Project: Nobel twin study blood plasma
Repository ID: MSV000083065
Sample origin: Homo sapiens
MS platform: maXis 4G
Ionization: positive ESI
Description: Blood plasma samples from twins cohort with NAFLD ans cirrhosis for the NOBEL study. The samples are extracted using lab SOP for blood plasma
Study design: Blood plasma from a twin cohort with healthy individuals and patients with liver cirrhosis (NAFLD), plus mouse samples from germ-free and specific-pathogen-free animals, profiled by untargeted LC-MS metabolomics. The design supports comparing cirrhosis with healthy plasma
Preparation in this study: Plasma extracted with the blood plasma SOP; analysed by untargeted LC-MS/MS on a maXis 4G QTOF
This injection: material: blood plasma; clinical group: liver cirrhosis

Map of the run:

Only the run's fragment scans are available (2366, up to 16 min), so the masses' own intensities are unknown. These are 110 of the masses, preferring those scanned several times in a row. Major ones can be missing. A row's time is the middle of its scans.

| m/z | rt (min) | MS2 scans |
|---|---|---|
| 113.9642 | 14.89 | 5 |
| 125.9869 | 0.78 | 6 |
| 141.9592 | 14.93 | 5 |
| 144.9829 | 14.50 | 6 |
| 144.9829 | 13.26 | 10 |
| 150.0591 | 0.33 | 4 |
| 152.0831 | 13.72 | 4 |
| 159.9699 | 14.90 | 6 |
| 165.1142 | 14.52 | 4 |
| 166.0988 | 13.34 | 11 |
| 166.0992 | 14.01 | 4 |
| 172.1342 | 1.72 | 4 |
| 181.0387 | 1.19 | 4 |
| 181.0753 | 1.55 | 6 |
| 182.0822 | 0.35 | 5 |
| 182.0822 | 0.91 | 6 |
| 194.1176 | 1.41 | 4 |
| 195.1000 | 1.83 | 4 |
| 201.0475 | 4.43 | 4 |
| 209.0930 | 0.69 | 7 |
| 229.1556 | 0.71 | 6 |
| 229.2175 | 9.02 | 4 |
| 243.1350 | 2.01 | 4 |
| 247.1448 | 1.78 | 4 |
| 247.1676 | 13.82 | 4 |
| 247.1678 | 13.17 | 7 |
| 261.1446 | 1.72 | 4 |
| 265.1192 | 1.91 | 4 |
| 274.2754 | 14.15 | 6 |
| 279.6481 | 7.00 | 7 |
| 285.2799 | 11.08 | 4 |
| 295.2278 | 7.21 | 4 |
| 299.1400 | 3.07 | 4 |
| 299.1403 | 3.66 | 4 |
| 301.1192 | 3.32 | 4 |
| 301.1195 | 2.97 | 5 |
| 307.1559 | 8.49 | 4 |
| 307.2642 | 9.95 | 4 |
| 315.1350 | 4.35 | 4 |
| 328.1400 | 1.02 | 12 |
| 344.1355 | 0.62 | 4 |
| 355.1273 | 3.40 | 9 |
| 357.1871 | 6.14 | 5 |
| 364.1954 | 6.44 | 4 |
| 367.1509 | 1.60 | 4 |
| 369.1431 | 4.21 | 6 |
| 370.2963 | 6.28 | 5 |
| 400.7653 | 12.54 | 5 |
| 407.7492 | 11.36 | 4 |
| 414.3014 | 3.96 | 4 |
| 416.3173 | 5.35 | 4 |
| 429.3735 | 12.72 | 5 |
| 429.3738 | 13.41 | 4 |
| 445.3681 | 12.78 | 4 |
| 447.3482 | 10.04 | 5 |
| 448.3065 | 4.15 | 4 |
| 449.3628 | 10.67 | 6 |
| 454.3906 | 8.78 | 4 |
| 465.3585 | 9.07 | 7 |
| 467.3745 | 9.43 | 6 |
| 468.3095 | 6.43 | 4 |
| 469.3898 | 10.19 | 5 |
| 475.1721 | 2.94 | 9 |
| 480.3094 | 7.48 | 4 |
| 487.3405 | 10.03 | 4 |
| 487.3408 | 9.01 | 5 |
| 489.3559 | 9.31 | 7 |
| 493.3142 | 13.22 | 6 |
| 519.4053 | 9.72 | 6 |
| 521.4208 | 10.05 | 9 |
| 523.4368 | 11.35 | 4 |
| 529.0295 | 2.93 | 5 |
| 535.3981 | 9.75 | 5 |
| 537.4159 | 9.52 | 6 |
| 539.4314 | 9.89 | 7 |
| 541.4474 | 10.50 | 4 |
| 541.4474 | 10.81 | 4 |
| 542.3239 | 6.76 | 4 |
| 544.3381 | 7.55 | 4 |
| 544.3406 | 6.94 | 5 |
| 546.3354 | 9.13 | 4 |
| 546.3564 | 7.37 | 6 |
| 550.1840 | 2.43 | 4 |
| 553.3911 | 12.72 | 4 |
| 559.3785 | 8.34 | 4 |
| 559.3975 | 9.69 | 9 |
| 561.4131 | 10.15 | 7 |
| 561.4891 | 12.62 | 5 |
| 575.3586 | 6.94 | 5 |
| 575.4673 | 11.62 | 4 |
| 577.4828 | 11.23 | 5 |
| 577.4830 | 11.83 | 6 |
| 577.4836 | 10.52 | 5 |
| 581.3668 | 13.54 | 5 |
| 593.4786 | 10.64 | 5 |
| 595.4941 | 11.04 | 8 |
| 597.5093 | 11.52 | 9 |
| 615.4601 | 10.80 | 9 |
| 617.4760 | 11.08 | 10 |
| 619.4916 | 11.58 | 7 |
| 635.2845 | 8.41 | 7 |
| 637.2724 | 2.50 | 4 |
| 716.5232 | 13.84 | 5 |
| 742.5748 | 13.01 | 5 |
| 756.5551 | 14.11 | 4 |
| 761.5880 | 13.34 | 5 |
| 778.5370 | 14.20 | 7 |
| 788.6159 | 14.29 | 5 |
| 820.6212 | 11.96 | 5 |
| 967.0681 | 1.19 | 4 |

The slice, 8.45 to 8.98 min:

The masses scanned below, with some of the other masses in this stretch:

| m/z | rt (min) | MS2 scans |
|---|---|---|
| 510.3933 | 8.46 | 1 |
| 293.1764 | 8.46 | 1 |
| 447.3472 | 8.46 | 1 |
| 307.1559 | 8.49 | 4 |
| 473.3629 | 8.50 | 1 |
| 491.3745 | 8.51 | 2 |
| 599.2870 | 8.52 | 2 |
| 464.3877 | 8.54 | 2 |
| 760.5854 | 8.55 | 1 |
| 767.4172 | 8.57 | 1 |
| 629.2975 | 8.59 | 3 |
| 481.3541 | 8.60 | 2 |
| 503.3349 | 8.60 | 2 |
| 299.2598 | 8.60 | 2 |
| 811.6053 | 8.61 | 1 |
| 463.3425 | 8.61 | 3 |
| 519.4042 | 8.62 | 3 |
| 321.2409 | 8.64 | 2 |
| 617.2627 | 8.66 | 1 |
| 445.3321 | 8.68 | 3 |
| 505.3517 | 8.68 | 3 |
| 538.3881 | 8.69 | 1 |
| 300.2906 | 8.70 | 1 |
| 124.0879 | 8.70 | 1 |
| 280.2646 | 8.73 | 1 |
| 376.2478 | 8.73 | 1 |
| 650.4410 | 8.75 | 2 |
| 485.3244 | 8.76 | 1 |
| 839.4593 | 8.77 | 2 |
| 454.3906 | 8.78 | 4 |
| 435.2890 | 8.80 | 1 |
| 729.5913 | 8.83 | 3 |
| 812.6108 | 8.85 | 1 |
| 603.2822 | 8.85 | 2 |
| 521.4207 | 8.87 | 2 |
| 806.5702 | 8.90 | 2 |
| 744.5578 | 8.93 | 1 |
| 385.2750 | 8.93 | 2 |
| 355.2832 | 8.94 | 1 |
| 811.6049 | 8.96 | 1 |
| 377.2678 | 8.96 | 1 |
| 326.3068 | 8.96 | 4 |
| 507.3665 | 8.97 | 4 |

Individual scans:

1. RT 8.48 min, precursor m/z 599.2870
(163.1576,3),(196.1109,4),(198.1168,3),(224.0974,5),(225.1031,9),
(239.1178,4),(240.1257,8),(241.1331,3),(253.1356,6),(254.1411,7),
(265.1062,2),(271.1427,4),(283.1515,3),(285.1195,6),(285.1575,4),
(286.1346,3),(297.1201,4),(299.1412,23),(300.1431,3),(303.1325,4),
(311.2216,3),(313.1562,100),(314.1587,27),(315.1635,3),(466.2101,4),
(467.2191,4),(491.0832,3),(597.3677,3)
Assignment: Fragment formulas: 313.1562 C18H21N2O3+, 299.1412 C17H19N2O3+. Tentative composition C34H39N4O6+. (p = 0.80). Likely class: Tetrapyrroles and derivatives.
Structure candidates for C34H38N4O6 [M+H]+, most likely first: C=CC1=C(C)C(=O)NC1=Cc1[nH]c(C(C)c2[nH]c(C=C3NC(=O)C(C)=C3C=C)c(C)c2CCC(=O)O)c(CCC(=O)O)c1C 0.06 | C=CC1=C(C)C(=Cc2[nH]c(Cc3[nH]c(C=C4NC(=O)C(C)=C4C=C)c(C)c3CCC(=O)O)c(CCC(=O)OC)c2C)NC1=O 0.05 | CN1CCC23c4c5ccc(O)c4OC2C(=NN=C2CCC4(O)C6Cc7ccc(O)c8c7C4(CCN6C)C2O8)CCC3(O)C1C5 0.05 | COc1cc(-c2ccc(N(C)CCN(C)c3ccc(-c4cc(OC)c(C(C)=O)c(OC)c4)nc3)cn2)cc(OC)c1C(C)=O 0.04 | other 0.80

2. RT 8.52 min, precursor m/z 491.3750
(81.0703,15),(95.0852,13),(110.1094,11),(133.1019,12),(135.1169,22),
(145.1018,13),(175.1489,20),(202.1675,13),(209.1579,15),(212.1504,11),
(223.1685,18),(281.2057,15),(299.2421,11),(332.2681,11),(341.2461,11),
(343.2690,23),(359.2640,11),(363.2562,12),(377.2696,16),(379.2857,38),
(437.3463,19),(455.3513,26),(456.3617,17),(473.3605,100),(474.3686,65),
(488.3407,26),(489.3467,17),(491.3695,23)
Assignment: Neutral losses: 3 H2O to 437.3463. Ion formula C30H51O5+; adduct and structure open.

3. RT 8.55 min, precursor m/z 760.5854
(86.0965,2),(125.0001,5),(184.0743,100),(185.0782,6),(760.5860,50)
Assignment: phosphatidylcholine; PC 34:1; C42H82NO8P; [M+H]+.

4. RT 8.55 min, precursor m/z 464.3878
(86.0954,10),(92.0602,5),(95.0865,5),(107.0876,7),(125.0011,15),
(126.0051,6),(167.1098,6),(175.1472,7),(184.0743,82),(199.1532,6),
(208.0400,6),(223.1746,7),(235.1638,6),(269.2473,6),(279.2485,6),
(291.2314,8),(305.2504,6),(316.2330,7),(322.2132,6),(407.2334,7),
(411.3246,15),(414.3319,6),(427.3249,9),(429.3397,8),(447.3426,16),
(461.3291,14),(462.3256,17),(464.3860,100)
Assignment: Tentative composition C25H55NO4P+. (p = 0.57)

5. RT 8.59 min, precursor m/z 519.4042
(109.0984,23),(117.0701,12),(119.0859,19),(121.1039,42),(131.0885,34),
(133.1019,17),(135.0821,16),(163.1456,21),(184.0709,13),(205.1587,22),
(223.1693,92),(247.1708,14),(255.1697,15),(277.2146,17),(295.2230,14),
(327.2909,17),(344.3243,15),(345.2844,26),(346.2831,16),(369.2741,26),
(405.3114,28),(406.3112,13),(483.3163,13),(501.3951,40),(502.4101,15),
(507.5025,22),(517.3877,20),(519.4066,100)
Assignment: Neutral losses: H2O to 501.3951. Fragments with one fitting formula: 135.0821 C9H11O+, 133.1019 C10H13+, 119.0859 C9H11+, 117.0701 C9H9+. No confident formula. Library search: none.

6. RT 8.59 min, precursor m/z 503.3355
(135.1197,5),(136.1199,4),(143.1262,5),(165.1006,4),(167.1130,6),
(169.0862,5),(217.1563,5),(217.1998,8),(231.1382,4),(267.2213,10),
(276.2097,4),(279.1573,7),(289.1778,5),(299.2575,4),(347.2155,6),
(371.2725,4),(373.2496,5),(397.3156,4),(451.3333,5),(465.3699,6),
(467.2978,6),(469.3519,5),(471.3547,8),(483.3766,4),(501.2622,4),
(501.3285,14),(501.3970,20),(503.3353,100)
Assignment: Tentative composition C28H48NaO6+. A better scan would help confirm this.

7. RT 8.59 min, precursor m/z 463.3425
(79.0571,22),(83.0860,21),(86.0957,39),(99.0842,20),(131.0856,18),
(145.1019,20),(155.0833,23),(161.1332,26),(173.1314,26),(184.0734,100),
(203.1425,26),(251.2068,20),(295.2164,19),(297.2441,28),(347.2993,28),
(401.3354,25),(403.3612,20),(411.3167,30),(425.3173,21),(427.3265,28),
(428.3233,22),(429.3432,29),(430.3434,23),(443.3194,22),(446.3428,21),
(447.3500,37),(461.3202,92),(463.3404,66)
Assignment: Fragments with one fitting formula: 161.1332 C12H17+, 145.1019 C11H13+, 131.0856 C10H11+, 83.0860 C6H11+. No confident formula. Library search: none.

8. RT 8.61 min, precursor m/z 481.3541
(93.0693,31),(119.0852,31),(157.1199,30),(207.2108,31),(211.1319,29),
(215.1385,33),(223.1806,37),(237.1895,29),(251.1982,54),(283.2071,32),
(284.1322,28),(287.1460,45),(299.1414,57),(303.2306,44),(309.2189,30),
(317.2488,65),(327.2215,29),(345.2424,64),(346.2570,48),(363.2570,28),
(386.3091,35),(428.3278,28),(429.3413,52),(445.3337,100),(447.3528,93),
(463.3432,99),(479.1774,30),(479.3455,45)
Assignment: Neutral losses: H2O to 463.3432, 2 H2O to 445.3337. No confident formula. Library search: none.

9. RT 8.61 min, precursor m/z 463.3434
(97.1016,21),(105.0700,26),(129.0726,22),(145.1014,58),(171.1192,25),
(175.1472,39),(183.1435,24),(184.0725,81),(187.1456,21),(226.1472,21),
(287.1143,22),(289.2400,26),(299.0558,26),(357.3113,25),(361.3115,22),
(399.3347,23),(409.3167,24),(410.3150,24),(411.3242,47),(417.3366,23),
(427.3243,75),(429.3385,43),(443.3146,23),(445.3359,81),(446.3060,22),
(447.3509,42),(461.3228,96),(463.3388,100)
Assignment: Neutral losses: H2O to 445.3359, 2 H2O to 427.3243. Fragments with one fitting formula: 145.1014 C11H13+, 105.0700 C8H9+, 97.1016 C7H13+. No confident formula. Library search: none.

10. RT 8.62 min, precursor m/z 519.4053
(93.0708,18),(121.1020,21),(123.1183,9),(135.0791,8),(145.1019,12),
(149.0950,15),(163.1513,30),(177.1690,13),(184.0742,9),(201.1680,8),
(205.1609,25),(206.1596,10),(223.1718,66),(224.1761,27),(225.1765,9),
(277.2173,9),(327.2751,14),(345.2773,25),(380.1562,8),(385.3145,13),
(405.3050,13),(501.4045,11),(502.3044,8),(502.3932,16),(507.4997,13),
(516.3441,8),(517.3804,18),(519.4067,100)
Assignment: Tentative composition C32H55O5+. A better scan would help confirm this.

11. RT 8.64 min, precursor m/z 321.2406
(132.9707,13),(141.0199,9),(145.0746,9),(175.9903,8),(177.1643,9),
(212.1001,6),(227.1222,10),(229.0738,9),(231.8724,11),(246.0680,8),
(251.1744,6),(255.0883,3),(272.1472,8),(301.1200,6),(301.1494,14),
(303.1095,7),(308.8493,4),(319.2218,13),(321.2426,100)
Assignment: Tentative composition C18H34NaO3+. This ion alone may not settle the call.

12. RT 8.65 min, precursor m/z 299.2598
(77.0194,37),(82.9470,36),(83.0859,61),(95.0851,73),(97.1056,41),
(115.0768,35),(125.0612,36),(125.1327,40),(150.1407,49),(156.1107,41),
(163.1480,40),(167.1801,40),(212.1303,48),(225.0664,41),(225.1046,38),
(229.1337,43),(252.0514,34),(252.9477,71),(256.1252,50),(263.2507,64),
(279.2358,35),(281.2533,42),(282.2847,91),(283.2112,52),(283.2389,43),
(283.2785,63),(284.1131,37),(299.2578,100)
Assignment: Peaks explained: 125.1327 C9H17+, 95.0851 C7H11+, 83.0859 C6H11+. Tentative composition C18H35O3+. Much of the strong signal is not assigned to this ion.

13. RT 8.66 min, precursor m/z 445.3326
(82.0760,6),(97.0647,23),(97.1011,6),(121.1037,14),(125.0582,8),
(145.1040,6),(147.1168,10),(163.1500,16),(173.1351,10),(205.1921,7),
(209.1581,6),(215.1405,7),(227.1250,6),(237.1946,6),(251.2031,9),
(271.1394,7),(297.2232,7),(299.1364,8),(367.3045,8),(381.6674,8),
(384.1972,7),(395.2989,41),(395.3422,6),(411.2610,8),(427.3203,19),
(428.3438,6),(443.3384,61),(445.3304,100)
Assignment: Tentative composition C28H45O4+.

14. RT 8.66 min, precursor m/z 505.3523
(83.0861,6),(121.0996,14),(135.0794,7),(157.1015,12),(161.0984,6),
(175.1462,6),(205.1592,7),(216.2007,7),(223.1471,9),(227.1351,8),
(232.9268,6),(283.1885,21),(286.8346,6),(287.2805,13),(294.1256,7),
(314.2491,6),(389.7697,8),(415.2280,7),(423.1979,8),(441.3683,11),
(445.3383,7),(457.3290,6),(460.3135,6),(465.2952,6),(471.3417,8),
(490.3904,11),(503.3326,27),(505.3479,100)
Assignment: Fragments with one fitting formula: 157.1015 C12H13+, 83.0861 C6H11+. No confident formula. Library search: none.

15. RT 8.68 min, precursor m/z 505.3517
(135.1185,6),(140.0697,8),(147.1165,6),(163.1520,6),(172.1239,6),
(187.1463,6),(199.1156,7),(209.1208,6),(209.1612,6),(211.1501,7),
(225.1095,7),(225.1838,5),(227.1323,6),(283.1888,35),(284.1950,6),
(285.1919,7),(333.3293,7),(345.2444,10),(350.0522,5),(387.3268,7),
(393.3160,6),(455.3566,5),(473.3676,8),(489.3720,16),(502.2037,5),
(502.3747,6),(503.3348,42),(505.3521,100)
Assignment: Peaks explained: 283.1888 C14H28NaO4+, 225.1838 C12H26NaO2+, 225.1095 C10H18NaO4+, 211.1501 C16H19+, 135.1185 C10H15+. Tentative composition C28H50NaO6+.

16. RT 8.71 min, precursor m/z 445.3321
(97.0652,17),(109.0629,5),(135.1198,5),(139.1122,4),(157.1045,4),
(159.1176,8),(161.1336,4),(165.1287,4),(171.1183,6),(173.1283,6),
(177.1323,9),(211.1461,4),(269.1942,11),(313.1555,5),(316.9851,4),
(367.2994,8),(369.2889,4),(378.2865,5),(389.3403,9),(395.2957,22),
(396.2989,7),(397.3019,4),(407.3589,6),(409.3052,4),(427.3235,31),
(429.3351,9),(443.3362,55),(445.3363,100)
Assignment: Neutral losses: H2O to 427.3235. Fragment formulas: 427.3235 C28H43O3+, 395.2957 C27H39O2+, 367.2994 C26H39O+, 171.1183 C13H15+, 159.1176 C12H15+, 97.0652 C6H9O+. Ion formula C28H45O4+; adduct and structure open.

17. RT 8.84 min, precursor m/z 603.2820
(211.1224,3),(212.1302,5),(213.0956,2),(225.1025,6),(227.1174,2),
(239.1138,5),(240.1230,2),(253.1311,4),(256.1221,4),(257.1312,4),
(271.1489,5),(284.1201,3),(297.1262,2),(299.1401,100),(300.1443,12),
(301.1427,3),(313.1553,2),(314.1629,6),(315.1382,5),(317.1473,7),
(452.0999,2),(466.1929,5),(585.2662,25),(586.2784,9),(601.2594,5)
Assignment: Ion C33H39N4O7+, likely [M+H]+ of C33H38N4O7; structure open. (p = 0.84). Likely class: Tetrapyrroles and derivatives.
Structure candidates for C33H38N4O7 [M+H]+, most likely first: C=CC1=C(C)C(=Cc2[nH]c(Cc3[nH]c(C=C4NC(=O)C(C)C4=CCO)c(C)c3CCC(=O)O)c(CCC(=O)O)c2C)NC1=O 0.10 | other 0.90

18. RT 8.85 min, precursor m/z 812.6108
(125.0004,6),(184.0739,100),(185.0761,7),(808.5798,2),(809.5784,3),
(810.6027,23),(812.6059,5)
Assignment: Probably PC 38:4, C46H84NO8P, as [M+H]+. The selected precursor is its M+2 isotope peak. (p = 0.71)

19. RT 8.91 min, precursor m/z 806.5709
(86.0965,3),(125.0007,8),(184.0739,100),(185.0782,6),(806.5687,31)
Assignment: Assigned ions: 184.0739 C5H15NO4P+, 125.0007 C2H6O4P+. [M+H]+ of PC 38:6, C46H80NO8P (rule-based lipid annotation). Only the total of carbons and double bonds is known.

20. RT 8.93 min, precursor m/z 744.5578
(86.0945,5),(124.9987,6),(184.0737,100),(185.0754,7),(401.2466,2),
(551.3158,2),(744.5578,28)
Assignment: Ion formula C41H79NO8P+; adduct and structure open. (p = 1.00) Likely class: Glycerophospholipids.

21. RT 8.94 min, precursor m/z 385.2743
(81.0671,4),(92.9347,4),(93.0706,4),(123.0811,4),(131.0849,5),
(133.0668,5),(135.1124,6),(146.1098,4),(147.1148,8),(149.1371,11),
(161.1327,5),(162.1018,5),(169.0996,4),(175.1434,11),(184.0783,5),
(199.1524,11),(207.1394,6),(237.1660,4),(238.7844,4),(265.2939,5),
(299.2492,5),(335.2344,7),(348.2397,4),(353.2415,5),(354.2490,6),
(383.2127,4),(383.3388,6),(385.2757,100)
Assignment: Assigned product ions: 237.1660 C18H21+, 207.1394 C13H19O2+, 161.1327 C12H17+, 123.0811 C8H11O+, 93.0706 C7H9+. Tentative composition C25H37O3+.

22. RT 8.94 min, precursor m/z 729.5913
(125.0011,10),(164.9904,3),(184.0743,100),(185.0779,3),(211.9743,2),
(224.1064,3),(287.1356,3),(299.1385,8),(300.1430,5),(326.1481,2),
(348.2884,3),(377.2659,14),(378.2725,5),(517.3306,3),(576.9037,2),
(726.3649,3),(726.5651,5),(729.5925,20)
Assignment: Fragment formulas: 184.0743 C5H15NO4P+, 125.0011 C2H6O4P+. [M+H]+ of SM 36:2;O2, C41H81N2O6P (rule-based lipid annotation). Sum composition; the individual chains are not resolved.

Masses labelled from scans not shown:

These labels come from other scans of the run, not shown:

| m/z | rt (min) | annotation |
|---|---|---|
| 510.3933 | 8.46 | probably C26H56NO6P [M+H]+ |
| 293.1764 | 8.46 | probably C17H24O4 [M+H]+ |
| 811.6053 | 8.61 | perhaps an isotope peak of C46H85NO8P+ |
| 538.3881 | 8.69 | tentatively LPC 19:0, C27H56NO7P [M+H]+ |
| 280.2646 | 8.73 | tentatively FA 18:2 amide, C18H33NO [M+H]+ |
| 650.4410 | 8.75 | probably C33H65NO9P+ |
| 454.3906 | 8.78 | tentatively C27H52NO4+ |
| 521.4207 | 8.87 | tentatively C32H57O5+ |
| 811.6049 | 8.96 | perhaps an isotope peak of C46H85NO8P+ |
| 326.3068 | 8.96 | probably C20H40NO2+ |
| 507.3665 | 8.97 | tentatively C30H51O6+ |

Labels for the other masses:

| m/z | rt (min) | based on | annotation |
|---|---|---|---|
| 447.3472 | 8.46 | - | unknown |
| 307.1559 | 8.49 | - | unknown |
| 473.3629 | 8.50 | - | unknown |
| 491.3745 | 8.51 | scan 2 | probably C30H51O5+ |
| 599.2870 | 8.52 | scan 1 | tentatively C34H39N4O6+ |
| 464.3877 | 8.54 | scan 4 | tentatively C25H55NO4P+ |
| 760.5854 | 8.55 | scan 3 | PC 34:1, C42H82NO8P [M+H]+ |
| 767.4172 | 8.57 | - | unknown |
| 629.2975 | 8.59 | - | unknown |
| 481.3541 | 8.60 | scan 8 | unknown |
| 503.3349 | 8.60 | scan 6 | tentatively C28H48NaO6+ |
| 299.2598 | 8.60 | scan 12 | tentatively C18H35O3+ (the spectrum may be mixed) |
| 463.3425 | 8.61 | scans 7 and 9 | unknown |
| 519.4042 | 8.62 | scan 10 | tentatively C32H55O5+ |
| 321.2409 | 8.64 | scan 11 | tentatively C18H34NaO3+ |
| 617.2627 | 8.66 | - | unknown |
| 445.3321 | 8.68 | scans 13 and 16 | tentatively C28H45O4+ |
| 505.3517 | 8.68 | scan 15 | tentatively C28H50NaO6+ |
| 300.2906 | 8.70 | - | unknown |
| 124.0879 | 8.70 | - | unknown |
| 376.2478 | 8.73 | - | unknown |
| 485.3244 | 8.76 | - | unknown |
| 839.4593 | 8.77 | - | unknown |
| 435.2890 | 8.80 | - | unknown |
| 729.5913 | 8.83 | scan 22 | SM 36:2;O2, C41H81N2O6P [M+H]+ |
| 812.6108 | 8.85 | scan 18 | perhaps an isotope peak of C46H85NO8P+ |
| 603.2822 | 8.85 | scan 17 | probably C33H38N4O7 [M+H]+ |
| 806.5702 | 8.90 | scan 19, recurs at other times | PC 38:6, C46H80NO8P [M+H]+ (perhaps background, or a peak's tail) |
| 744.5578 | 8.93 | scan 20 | C41H79NO8P+ |
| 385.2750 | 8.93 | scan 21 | tentatively C25H37O3+ |
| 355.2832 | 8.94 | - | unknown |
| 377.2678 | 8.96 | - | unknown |